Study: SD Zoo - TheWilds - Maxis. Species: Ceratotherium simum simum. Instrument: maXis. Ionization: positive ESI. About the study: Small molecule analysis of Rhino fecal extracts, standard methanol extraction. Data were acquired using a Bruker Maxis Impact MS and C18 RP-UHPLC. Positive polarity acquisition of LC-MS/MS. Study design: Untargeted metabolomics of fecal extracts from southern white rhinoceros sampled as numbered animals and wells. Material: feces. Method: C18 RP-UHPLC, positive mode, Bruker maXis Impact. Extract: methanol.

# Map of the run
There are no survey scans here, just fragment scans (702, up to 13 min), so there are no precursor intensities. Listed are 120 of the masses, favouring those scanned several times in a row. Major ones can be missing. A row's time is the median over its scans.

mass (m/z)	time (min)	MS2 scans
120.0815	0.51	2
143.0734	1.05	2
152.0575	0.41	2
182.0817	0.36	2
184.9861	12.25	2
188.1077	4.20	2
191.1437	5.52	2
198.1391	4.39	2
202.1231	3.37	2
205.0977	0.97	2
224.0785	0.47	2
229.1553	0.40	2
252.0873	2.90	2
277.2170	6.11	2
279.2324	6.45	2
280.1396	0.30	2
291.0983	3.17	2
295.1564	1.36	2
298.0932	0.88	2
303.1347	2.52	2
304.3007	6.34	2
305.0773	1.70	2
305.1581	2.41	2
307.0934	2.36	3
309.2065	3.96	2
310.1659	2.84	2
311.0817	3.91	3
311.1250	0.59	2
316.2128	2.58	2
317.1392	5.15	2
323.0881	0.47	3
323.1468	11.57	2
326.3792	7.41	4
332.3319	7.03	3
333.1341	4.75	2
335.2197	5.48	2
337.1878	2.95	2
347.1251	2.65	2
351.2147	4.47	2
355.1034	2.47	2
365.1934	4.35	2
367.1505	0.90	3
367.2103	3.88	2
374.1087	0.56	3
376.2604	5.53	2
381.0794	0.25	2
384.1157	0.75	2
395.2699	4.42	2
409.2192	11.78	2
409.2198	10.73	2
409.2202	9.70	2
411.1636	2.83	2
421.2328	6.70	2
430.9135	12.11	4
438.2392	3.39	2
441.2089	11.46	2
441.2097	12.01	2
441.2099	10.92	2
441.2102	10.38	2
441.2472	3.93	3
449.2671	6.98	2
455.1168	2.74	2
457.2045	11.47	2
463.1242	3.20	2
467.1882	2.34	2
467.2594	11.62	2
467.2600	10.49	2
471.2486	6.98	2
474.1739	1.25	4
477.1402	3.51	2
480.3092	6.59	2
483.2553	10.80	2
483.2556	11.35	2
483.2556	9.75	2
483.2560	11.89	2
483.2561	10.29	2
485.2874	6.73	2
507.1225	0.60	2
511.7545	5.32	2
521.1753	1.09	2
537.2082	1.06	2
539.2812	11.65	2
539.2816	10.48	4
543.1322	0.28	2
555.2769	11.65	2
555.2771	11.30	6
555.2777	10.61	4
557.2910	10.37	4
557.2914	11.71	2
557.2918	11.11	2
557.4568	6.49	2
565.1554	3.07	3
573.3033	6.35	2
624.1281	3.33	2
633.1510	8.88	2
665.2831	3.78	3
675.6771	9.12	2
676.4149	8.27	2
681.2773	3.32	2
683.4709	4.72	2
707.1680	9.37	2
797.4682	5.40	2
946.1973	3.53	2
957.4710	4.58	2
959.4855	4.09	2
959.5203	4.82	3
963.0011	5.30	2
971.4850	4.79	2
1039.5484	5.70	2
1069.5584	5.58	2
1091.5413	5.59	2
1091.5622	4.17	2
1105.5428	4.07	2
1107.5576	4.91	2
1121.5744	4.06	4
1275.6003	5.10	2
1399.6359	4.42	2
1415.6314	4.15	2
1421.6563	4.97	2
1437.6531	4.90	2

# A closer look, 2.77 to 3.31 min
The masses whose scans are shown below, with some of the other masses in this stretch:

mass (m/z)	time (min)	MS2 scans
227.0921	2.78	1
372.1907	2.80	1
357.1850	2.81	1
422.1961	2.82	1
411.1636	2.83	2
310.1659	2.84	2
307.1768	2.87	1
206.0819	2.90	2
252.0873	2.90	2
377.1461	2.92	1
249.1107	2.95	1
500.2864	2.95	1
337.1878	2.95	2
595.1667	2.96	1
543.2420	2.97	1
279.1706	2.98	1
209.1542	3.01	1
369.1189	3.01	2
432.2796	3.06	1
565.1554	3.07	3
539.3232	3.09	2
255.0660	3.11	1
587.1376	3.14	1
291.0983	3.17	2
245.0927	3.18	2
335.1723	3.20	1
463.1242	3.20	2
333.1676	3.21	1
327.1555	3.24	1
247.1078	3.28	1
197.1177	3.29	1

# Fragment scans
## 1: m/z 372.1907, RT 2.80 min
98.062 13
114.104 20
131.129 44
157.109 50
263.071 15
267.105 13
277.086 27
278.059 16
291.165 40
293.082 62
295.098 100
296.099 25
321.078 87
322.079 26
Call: Fragments with one fitting formula: 157.109 C6H13N4O+, 131.129 C5H15N4+. No confident formula. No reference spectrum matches.

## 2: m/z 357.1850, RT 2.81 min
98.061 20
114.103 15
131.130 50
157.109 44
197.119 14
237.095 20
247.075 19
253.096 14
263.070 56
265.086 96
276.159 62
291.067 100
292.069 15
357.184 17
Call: Fragments with one fitting formula: 131.130 C5H15N4+, 114.103 C5H12N3+. No confident formula. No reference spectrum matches.

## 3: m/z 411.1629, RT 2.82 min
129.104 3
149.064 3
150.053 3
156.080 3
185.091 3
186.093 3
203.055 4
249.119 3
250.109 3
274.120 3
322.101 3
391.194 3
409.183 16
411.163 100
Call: No confident formula. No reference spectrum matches.

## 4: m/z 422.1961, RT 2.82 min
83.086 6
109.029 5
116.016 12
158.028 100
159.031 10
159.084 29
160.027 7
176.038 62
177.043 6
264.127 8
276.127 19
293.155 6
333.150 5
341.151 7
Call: Ion C17H32N3O7S+, likely [M+H]+ of C17H31N3O7S; structure open. Confidence 0.70.
Peak assignments: 83.086 C6H11+ | 109.029 C6H5O2+ | 158.028 C6H8NO2S+ | 264.127 C11H22NO4S+ (loss of C6H10N2O3) | 276.127 C12H22NO4S+ (loss of C5H10N2O3) | 293.155 C12H25N2O4S+ (loss of C5H7NO3) | 333.150 C14H25N2O5S+ (loss of C3H7NO2)

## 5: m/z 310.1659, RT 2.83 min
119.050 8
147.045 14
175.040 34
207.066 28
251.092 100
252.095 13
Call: [M]+, C16H24NO5, COc1cc(C=CC(=O)OCC[N+](C)(C)C)cc(OC)c1O, Sinapine [level 2].
Peak assignments: 119.050 C8H7O+ (loss of C8H17NO4) | 147.045 C9H7O2+ coumaroyl acylium | 207.066 C11H11O4+ (*C(=O)C=Cc1cc(OC)c(O)c(OC)c1) | 251.092 C13H15O5+ (*CCOC(=O)C=Cc1cc(OC)c(O)c(OC)c1)

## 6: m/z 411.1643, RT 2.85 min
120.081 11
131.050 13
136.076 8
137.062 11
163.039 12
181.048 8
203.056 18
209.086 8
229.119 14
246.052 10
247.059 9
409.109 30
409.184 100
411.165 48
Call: Fragments with one fitting formula: 120.081 C8H10N+. No confident formula. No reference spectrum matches.

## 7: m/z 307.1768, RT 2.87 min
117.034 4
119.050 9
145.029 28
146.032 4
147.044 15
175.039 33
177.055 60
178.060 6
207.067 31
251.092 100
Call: Ion formula probably C15H23N4O3+. This spectrum alone may not be enough to confirm it. Confidence 0.59.
Structure candidates for C15H22N4O3 [M+H]+, most likely first: Feruloyl agmatine, COc1cc(C=CC(=O)NCCCCNC(=N)N)ccc1O, p=36% | COc1cc(C=CC(=O)NC(N)=NCCCCN)ccc1O, p=3% | none of these, p=61%
Peak assignments: 117.034 C8H5O+ (loss of C7H18N4O2) | 119.050 C8H7O+ (loss of C7H16N4O2) | 145.029 C9H5O2+ (loss of C6H18N4O) | 147.044 C9H7O2+ (loss of C6H16N4O) | 175.039 C10H7O3+ (loss of C5H16N4) | 177.055 C10H9O3+ (loss of C5H14N4)

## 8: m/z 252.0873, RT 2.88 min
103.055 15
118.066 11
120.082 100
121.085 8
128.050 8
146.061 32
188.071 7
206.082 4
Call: Tentatively n-carboxyacetyl-d-phenylalanine, O=C(O)CC(=O)NC(Cc1ccccc1)C(=O)O (C12H13NO5, [M+H]+). Confidence 0.52.
Structure candidates for C12H13NO5 [M+H]+, most likely first: n-carboxyacetyl-d-phenylalanine, O=C(O)CC(=O)NC(Cc1ccccc1)C(=O)O, p=52% | none of these, p=48%
Peak assignments: 103.055 C8H7+ (loss of C4H7NO5) | 118.066 C8H8N+ (loss of C4H6O5) | 120.082 C8H10N+ (loss of C4H4O5) | 128.050 C9H6N+ (loss of C3H8O5) | 146.061 C9H8NO+ (loss of C3H6O4) | 188.071 C11H10NO2+ (loss of CH2O2 + H2O) | 206.082 C11H12NO3+ (loss of CH2O2)

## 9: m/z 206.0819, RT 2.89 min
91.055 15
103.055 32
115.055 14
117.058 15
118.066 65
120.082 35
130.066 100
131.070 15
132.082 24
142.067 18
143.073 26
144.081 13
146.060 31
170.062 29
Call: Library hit: Indolelactic acid; C11H11NO3; [M+H]+; O=C(O)C(O)Cc1c[nH]c2ccccc12.
Peak assignments: 91.055 C7H7+ (loss of C4H5NO3) | 103.055 C8H7+ (loss of C3H5NO3) | 115.055 C9H7+ (loss of C2H5NO3) | 117.058 C8H7N+• | 118.066 C8H8N+ (*c1c[nH]c2ccccc12) | 130.066 C9H8N+ indolylmethyl (quinolinium) | 132.082 C9H10N+ (*Cc1c[nH]c2ccccc12) | 143.073 C10H9N+• | 144.081 C10H10N+ (loss of CH2O3) | 146.060 C9H8NO+ (loss of C2H4O2) | 170.062 C11H8NO+ (loss of 2 H2O)

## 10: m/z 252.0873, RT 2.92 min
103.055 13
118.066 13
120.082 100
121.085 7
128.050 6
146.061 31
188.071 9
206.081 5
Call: Tentatively n-carboxyacetyl-d-phenylalanine, O=C(O)CC(=O)NC(Cc1ccccc1)C(=O)O (C12H13NO5, [M+H]+). Confidence 0.52.
Structure candidates for C12H13NO5 [M+H]+, most likely first: n-carboxyacetyl-d-phenylalanine, O=C(O)CC(=O)NC(Cc1ccccc1)C(=O)O, p=52% | none of these, p=48%
Peak assignments: 103.055 C8H7+ (loss of C4H7NO5) | 118.066 C8H8N+ (loss of C4H6O5) | 120.082 C8H10N+ (loss of C4H4O5) | 128.050 C9H6N+ (loss of C3H8O5) | 146.061 C9H8NO+ (loss of C3H6O4) | 188.071 C11H10NO2+ (loss of CH2O2 + H2O) | 206.081 C11H12NO3+ (loss of CH2O2)

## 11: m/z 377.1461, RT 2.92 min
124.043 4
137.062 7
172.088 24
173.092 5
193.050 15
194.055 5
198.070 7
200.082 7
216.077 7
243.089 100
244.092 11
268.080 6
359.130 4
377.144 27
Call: Likely Riboflavin, Cc1cc2nc3c(=O)[nH]c(=O)nc-3n(CC(O)C(O)C(O)CO)c2cc1C (C17H20N4O6, [M+H]+). Confidence 0.89.
Structure candidates for C17H20N4O6 [M+H]+, most likely first: Riboflavin, Cc1cc2nc3c(=O)[nH]c(=O)nc-3n(CC(O)C(O)C(O)CO)c2cc1C, p=89% | none of these, p=11%
Peak assignments: 172.088 C10H10N3+ | 193.050 C10H9O4+ (loss of C7H12N4O2) | 200.082 C11H10N3O+ (loss of C6H11NO5)

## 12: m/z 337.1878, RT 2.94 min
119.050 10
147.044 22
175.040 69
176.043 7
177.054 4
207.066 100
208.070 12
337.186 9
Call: Tentatively Sinapoylagmatine, COc1cc(C=CC(=O)NCCCCN=C(N)N)cc(OC)c1O (C16H24N4O4, [M+H]+). Confidence 0.66.
Structure candidates for C16H24N4O4 [M+H]+, most likely first: Sinapoylagmatine, COc1cc(C=CC(=O)NCCCCN=C(N)N)cc(OC)c1O, p=66% | none of these, p=34%
Peak assignments: 119.050 C8H7O+ | 147.044 C9H7O2+ (loss of C7H18N4O2) | 175.040 C10H7O3+ (loss of C6H18N4O) | 207.066 C11H11O4+ (loss of C5H14N4) | 337.186 precursor

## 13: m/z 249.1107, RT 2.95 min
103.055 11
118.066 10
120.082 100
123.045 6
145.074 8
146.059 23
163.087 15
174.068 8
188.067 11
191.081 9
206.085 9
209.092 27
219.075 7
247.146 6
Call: Fragments with one fitting formula: 123.045 C7H7O2+, 120.082 C8H10N+, 118.066 C8H8N+, 103.055 C8H7+. Commonly read as 120.082 (phenylalanine immonium), though other structures fit. No confident formula. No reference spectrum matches.

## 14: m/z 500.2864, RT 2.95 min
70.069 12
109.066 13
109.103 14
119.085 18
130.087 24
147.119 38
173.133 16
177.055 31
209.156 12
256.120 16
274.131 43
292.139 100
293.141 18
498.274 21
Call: Fragments with one fitting formula: 173.133 C13H17+. No confident formula. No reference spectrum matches.

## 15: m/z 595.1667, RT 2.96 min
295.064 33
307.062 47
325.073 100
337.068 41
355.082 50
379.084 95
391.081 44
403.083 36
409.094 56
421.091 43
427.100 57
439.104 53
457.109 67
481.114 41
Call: Ion formula C27H31O15+; adduct and structure open. This scan alone may not settle the call.

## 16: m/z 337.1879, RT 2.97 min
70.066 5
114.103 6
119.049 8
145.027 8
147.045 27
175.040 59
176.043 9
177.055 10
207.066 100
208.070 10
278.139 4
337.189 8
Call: Tentatively Sinapoylagmatine, COc1cc(C=CC(=O)NCCCCN=C(N)N)cc(OC)c1O (C16H24N4O4, [M+H]+). Confidence 0.64.
Structure candidates for C16H24N4O4 [M+H]+, most likely first: Sinapoylagmatine, COc1cc(C=CC(=O)NCCCCN=C(N)N)cc(OC)c1O, p=64% | none of these, p=36%
Peak assignments: 70.066 C4H8N+ | 114.103 C5H12N3+ | 119.049 C8H7O+ | 147.045 C9H7O2+ (loss of C7H18N4O2) | 175.040 C10H7O3+ (loss of C6H18N4O) | 177.055 C10H9O3+ (loss of C6H16N4O) | 207.066 C11H11O4+ (loss of C5H14N4) | 337.189 precursor

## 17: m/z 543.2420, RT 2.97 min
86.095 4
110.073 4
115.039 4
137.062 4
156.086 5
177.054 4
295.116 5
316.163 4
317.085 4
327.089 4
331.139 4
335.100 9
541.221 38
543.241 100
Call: Fragments with one fitting formula: 115.039 C5H7O3+. No confident formula. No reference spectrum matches.

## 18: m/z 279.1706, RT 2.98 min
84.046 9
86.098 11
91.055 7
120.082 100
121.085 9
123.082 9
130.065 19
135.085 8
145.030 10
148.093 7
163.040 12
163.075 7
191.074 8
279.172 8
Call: Ion C15H23N2O3+, likely [M+H]+ of C15H22N2O3; structure open. Confidence 0.81.
Peak assignments: 86.098 C5H12N+ (loss of C10H11NO3) | 91.055 C7H7+ (loss of C8H16N2O3) | 120.082 C8H10N+ (loss of C7H13NO3) | 123.082 C8H11O+ (loss of C7H12N2O2) | 130.065 C9H8N+ (loss of C6H15NO3) | 163.040 C9H7O3+ (loss of C6H16N2) | 163.075 C10H11O2+ (loss of C5H12N2O) | 279.172 precursor

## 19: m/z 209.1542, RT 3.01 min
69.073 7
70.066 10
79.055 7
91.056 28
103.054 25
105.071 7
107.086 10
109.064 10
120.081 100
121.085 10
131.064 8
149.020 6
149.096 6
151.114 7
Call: Fragments with one fitting formula: 107.086 C8H11+, 105.071 C8H9+, 79.055 C6H7+. No confident formula. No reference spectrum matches.

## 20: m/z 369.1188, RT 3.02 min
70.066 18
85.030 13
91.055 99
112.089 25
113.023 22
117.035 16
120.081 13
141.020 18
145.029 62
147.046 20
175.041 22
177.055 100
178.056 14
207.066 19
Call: Neutral losses: C6H10O5 to 207.066. Fragments with one fitting formula: 120.081 C8H10N+, 113.023 C5H5O3+, 91.055 C7H7+, 70.066 C4H8N+. Commonly read as 91.055 (benzyl or tropylium), 70.066 (proline immonium), though other structures fit. No confident formula. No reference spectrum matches.

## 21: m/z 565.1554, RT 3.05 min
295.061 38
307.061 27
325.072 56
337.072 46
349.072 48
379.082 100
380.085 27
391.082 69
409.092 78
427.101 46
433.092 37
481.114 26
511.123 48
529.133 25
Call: Ion formula C26H29O14+; adduct and structure open.

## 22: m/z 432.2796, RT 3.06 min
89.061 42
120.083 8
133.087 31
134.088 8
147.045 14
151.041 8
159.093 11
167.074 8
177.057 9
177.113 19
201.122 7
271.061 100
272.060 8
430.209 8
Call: Ion formula probably C18H42NO10+. This scan alone may not settle the call. Much of the strong signal is not assigned to this ion.

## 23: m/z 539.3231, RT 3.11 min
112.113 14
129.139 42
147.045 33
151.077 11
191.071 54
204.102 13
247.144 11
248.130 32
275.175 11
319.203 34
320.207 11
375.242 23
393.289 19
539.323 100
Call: Ion C30H43N4O5+, likely [M+H]+ of C30H42N4O5; structure open. Confidence 0.97.
Structure candidates for C30H42N4O5 [M+H]+, most likely first: COc1ccc(C=CC(=O)N2CCCCNCCCNC(c3ccc(O)cc3)CC(=O)NCCC2)cc1OC (in silico), p=13% | none of these, p=87%
Peak assignments: 112.113 C7H14N+ | 129.139 C7H17N2+ | 147.045 C9H7O2+ | 151.077 C9H11O2+ | 191.071 C11H11O3+ | 247.144 C14H19N2O2+ | 248.130 C14H18NO3+ | 275.175 C16H23N2O2+ | 319.203 C18H27N2O3+ | 375.242 C20H31N4O3+ (loss of C10H12O2) | 539.323 precursor

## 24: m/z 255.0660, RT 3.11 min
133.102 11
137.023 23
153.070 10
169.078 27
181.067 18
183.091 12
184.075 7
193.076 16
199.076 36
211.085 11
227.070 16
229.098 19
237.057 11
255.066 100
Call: Neutral losses: H2O to 237.057, C2H2O3 to 181.067. No confident formula. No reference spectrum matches.

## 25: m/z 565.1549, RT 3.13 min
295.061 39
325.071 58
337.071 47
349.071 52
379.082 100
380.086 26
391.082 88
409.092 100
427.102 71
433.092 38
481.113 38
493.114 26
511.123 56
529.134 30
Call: Ion formula C26H29O14+; adduct and structure open. This scan alone may not settle the call.

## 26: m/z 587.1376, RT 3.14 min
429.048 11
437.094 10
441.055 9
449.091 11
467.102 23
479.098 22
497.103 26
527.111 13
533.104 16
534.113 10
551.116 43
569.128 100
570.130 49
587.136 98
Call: Neutral losses: H2O to 569.128, 2 H2O to 551.116. No confident formula. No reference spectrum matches.

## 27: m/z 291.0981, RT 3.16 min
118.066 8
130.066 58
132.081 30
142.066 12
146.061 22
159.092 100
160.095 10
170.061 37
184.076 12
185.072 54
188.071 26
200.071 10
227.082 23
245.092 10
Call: Tentatively Malonyltryptophan, O=C(O)CC(=O)NC(Cc1c[nH]c2ccccc12)C(=O)O (C14H14N2O5, [M+H]+). Confidence 0.67.
Structure candidates for C14H14N2O5 [M+H]+, most likely first: Malonyltryptophan, O=C(O)CC(=O)NC(Cc1c[nH]c2ccccc12)C(=O)O, p=67% | none of these, p=33%
Peak assignments: 118.066 C8H8N+ (loss of C6H7NO5) | 130.066 C9H8N+ (loss of C5H7NO5) | 132.081 C9H10N+ (loss of C5H5NO5) | 142.066 C10H8N+ (loss of C4H7NO5) | 146.061 C9H8NO+ (loss of C5H7NO4) | 159.092 C10H11N2+ (loss of C4H4O5) | 170.061 C11H8NO+ (loss of C3H7NO4) | 184.076 C12H10NO+ (loss of C2H5NO4) | 185.072 C11H9N2O+ (loss of C3H6O4) | 188.071 C11H10NO2+ (loss of C3H5NO3) | 200.071 C12H10NO2+ (loss of C2H5NO3) | 227.082 C13H11N2O2+ (loss of CH2O2 + H2O) | 245.092 C13H13N2O3+ (loss of CH2O2)

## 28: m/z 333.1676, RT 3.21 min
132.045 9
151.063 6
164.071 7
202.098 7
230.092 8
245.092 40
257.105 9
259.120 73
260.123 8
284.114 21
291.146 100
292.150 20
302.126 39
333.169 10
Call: Ion formula probably C15H21N6O3+. Confidence 0.71.
Peak assignments: 132.045 C8H6NO+ | 164.071 C9H10NO2+ (loss of C6H11N5O) | 202.098 C11H12N3O+ (loss of C4H9N3O2) | 245.092 C13H13N2O3+ (loss of C2H8N4) | 257.105 C13H13N4O2+ (loss of C2H8N2O) | 259.120 C13H15N4O2+ (loss of C2H6N2O) | 284.114 C14H14N5O2+ | 291.146 C14H19N4O3+ (loss of CH2N2) | 302.126 C14H16N5O3+ (loss of CH5N) | 333.169 precursor

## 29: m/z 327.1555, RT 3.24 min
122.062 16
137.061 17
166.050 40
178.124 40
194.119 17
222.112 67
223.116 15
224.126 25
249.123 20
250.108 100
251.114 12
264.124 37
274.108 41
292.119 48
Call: Ion C15H23N2O6+, likely [M+H]+ of C15H22N2O6; structure open. Confidence 0.74.
Peak assignments: 122.062 C7H8NO+ | 137.061 C8H9O2+ (loss of C7H14N2O4) | 166.050 C8H8NO3+ (loss of C7H15NO3) | 178.124 C11H16NO+ (loss of C4H7NO5) | 194.119 C11H16NO2+ (loss of C4H7NO4) | 222.112 C12H16NO3+ (loss of C3H7NO3) | 250.108 C13H16NO4+ (loss of C2H7NO2) | 264.124 C14H18NO4+ (loss of CH5NO2) | 274.108 C15H16NO4+ (loss of 2 H2O + NH3) | 292.119 C15H18NO5+ (loss of H2O + NH3)

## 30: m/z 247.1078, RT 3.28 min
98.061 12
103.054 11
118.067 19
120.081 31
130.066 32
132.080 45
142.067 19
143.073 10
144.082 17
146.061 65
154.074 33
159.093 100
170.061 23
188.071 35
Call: Fragments with one fitting formula: 159.093 C10H11N2+, 144.082 C10H10N+, 130.066 C9H8N+, 120.081 C8H10N+, 118.067 C8H8N+, 103.054 C8H7+, 98.061 C5H8NO+. Commonly read as 159.093 (tryptophan immonium), 130.066 (indole methylene), 120.081 (phenylalanine immonium), though other structures fit. No confident formula. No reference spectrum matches.

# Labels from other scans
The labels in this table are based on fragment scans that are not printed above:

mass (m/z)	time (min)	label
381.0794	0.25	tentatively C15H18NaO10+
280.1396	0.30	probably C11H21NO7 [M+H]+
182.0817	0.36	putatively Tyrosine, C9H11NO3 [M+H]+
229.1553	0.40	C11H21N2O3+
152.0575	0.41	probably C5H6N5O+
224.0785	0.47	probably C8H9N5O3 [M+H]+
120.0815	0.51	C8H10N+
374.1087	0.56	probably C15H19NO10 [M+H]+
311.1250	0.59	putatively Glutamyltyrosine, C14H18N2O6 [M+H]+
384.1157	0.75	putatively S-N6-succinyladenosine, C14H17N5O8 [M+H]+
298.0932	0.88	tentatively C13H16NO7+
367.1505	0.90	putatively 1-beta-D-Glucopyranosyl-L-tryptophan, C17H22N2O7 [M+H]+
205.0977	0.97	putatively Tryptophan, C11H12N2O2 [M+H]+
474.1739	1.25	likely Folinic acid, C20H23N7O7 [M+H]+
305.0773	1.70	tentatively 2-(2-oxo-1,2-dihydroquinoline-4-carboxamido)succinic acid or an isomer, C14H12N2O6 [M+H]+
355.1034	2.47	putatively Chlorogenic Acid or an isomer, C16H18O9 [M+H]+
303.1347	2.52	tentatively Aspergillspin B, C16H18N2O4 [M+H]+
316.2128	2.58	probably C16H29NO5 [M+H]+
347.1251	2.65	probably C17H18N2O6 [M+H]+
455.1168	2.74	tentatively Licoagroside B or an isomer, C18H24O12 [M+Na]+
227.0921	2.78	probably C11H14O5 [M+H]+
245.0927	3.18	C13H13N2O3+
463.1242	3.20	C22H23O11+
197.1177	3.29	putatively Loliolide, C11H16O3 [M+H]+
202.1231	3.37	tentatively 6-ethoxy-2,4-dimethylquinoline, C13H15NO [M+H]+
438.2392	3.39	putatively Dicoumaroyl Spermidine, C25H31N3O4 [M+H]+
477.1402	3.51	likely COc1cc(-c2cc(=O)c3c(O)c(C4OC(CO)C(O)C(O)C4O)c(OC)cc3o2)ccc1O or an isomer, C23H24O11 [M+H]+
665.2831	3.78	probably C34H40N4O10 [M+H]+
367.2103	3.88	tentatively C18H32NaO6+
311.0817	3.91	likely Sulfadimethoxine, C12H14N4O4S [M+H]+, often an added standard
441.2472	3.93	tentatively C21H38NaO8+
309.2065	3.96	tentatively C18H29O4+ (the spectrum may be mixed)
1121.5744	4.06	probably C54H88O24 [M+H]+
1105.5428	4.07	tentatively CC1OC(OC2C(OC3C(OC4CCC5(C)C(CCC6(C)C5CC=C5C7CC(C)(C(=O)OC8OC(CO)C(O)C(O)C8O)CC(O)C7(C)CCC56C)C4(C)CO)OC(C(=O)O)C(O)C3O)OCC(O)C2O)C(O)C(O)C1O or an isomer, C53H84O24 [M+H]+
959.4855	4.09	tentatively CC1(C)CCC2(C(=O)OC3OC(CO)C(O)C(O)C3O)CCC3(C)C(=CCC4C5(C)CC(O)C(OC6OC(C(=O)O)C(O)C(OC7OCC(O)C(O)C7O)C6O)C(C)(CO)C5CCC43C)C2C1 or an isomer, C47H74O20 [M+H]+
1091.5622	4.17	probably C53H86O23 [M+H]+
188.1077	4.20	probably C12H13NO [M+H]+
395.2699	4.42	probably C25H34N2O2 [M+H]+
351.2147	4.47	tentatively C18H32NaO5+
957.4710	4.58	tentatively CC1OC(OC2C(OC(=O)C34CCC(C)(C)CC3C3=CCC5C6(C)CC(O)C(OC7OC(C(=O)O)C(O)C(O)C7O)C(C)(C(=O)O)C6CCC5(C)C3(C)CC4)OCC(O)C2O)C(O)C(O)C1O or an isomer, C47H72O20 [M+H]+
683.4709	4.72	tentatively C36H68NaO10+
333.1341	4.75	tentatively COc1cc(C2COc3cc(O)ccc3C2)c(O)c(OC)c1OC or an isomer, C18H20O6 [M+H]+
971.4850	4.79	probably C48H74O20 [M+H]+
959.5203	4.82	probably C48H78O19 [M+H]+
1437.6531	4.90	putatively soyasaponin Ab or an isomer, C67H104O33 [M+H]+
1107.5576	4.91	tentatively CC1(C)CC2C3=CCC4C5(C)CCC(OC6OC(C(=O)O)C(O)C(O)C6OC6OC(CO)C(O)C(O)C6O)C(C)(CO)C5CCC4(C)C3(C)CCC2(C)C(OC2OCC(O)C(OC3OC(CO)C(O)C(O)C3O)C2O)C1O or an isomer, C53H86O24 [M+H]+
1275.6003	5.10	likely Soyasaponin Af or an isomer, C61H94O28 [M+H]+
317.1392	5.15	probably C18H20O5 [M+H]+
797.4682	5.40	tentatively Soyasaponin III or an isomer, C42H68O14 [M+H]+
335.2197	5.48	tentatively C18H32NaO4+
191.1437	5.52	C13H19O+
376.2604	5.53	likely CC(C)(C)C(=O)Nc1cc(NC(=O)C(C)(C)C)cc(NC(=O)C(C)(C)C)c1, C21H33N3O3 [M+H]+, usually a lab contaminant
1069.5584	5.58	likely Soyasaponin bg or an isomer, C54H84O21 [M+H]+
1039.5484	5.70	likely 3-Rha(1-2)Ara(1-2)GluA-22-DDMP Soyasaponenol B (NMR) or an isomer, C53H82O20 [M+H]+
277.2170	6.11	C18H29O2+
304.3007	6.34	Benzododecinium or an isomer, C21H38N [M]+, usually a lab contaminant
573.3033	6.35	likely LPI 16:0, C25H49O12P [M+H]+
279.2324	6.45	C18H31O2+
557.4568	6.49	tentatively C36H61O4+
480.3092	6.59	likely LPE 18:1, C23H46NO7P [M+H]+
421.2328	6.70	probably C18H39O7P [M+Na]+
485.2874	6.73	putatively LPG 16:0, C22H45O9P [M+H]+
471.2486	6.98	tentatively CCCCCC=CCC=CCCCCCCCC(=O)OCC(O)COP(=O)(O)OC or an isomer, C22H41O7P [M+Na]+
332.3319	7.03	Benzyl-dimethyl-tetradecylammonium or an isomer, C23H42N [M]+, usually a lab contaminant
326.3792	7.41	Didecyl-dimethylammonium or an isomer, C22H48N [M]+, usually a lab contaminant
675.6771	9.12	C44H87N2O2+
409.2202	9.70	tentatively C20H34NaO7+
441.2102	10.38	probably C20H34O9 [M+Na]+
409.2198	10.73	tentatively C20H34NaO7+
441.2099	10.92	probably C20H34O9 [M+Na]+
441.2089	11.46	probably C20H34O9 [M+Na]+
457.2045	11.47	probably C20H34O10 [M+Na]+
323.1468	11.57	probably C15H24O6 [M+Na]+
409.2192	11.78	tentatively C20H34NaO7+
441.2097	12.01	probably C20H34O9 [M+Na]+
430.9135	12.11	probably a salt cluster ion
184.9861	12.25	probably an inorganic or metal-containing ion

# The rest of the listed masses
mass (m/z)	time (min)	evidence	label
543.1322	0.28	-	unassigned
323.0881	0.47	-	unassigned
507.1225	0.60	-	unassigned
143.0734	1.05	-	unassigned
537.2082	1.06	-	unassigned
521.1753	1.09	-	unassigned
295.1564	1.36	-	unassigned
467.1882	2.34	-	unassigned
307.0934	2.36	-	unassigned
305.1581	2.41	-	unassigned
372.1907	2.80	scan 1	unassigned
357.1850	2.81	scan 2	unassigned
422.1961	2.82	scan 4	probably C17H31N3O7S [M+H]+
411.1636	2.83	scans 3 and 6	unassigned
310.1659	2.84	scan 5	putatively Sinapine, C16H24NO5 [M]+
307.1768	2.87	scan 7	tentatively C15H23N4O3+
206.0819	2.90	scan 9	putatively Indolelactic acid, C11H11NO3 [M+H]+
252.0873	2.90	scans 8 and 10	tentatively n-carboxyacetyl-d-phenylalanine, C12H13NO5 [M+H]+
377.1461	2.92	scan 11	likely Riboflavin, C17H20N4O6 [M+H]+
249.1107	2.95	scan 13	unassigned
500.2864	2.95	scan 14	unassigned
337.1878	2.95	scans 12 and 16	tentatively Sinapoylagmatine, C16H24N4O4 [M+H]+
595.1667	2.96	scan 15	probably C27H31O15+
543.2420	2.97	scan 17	unassigned
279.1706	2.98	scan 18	probably C15H22N2O3 [M+H]+
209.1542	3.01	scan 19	unassigned
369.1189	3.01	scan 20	unassigned
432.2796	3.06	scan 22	tentatively C18H42NO10+ (the spectrum may be mixed)
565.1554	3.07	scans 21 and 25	probably C26H29O14+
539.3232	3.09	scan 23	probably C30H42N4O5 [M+H]+
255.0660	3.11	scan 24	unassigned
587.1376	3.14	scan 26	unassigned
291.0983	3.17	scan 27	tentatively Malonyltryptophan, C14H14N2O5 [M+H]+
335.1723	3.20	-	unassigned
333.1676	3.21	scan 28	tentatively C15H21N6O3+
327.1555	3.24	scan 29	probably C15H22N2O6 [M+H]+
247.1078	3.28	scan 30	unassigned
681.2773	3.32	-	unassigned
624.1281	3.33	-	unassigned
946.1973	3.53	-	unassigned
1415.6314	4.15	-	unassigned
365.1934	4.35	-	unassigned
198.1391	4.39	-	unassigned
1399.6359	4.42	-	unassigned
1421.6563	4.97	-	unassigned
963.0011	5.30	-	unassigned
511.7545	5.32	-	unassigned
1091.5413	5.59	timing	probably [M+Na]+ of the molecule that gives 1069.5584 (likely Soyasaponin bg or an isomer)
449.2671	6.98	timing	probably [M+H]+ of the molecule that gives 471.2486 (tentatively CCCCCC=CCC=CCCCCCCCC(=O)OCC(O)COP(=O)(O)OC or an isomer)
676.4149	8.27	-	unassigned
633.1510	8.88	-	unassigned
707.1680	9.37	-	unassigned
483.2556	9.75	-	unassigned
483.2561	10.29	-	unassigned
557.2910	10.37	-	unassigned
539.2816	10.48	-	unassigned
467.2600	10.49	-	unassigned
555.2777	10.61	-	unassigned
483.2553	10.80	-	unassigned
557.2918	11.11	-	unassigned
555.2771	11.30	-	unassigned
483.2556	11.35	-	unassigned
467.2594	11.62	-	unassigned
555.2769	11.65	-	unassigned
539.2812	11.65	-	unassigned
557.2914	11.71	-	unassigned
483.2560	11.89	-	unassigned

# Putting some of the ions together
- At 5.58 min, 2 masses probably come from one molecule, likely Soyasaponin bg or an isomer (C54H84O21): 1069.5584 [M+H]+ and 1091.5413 [M+Na]+.
- At 6.98 min, 2 masses probably come from one molecule, tentatively CCCCCC=CCC=CCCCCCCCC(=O)OCC(O)COP(=O)(O)OC or an isomer (C22H41O7P): 471.2486 [M+Na]+ and 449.2671 [M+H]+.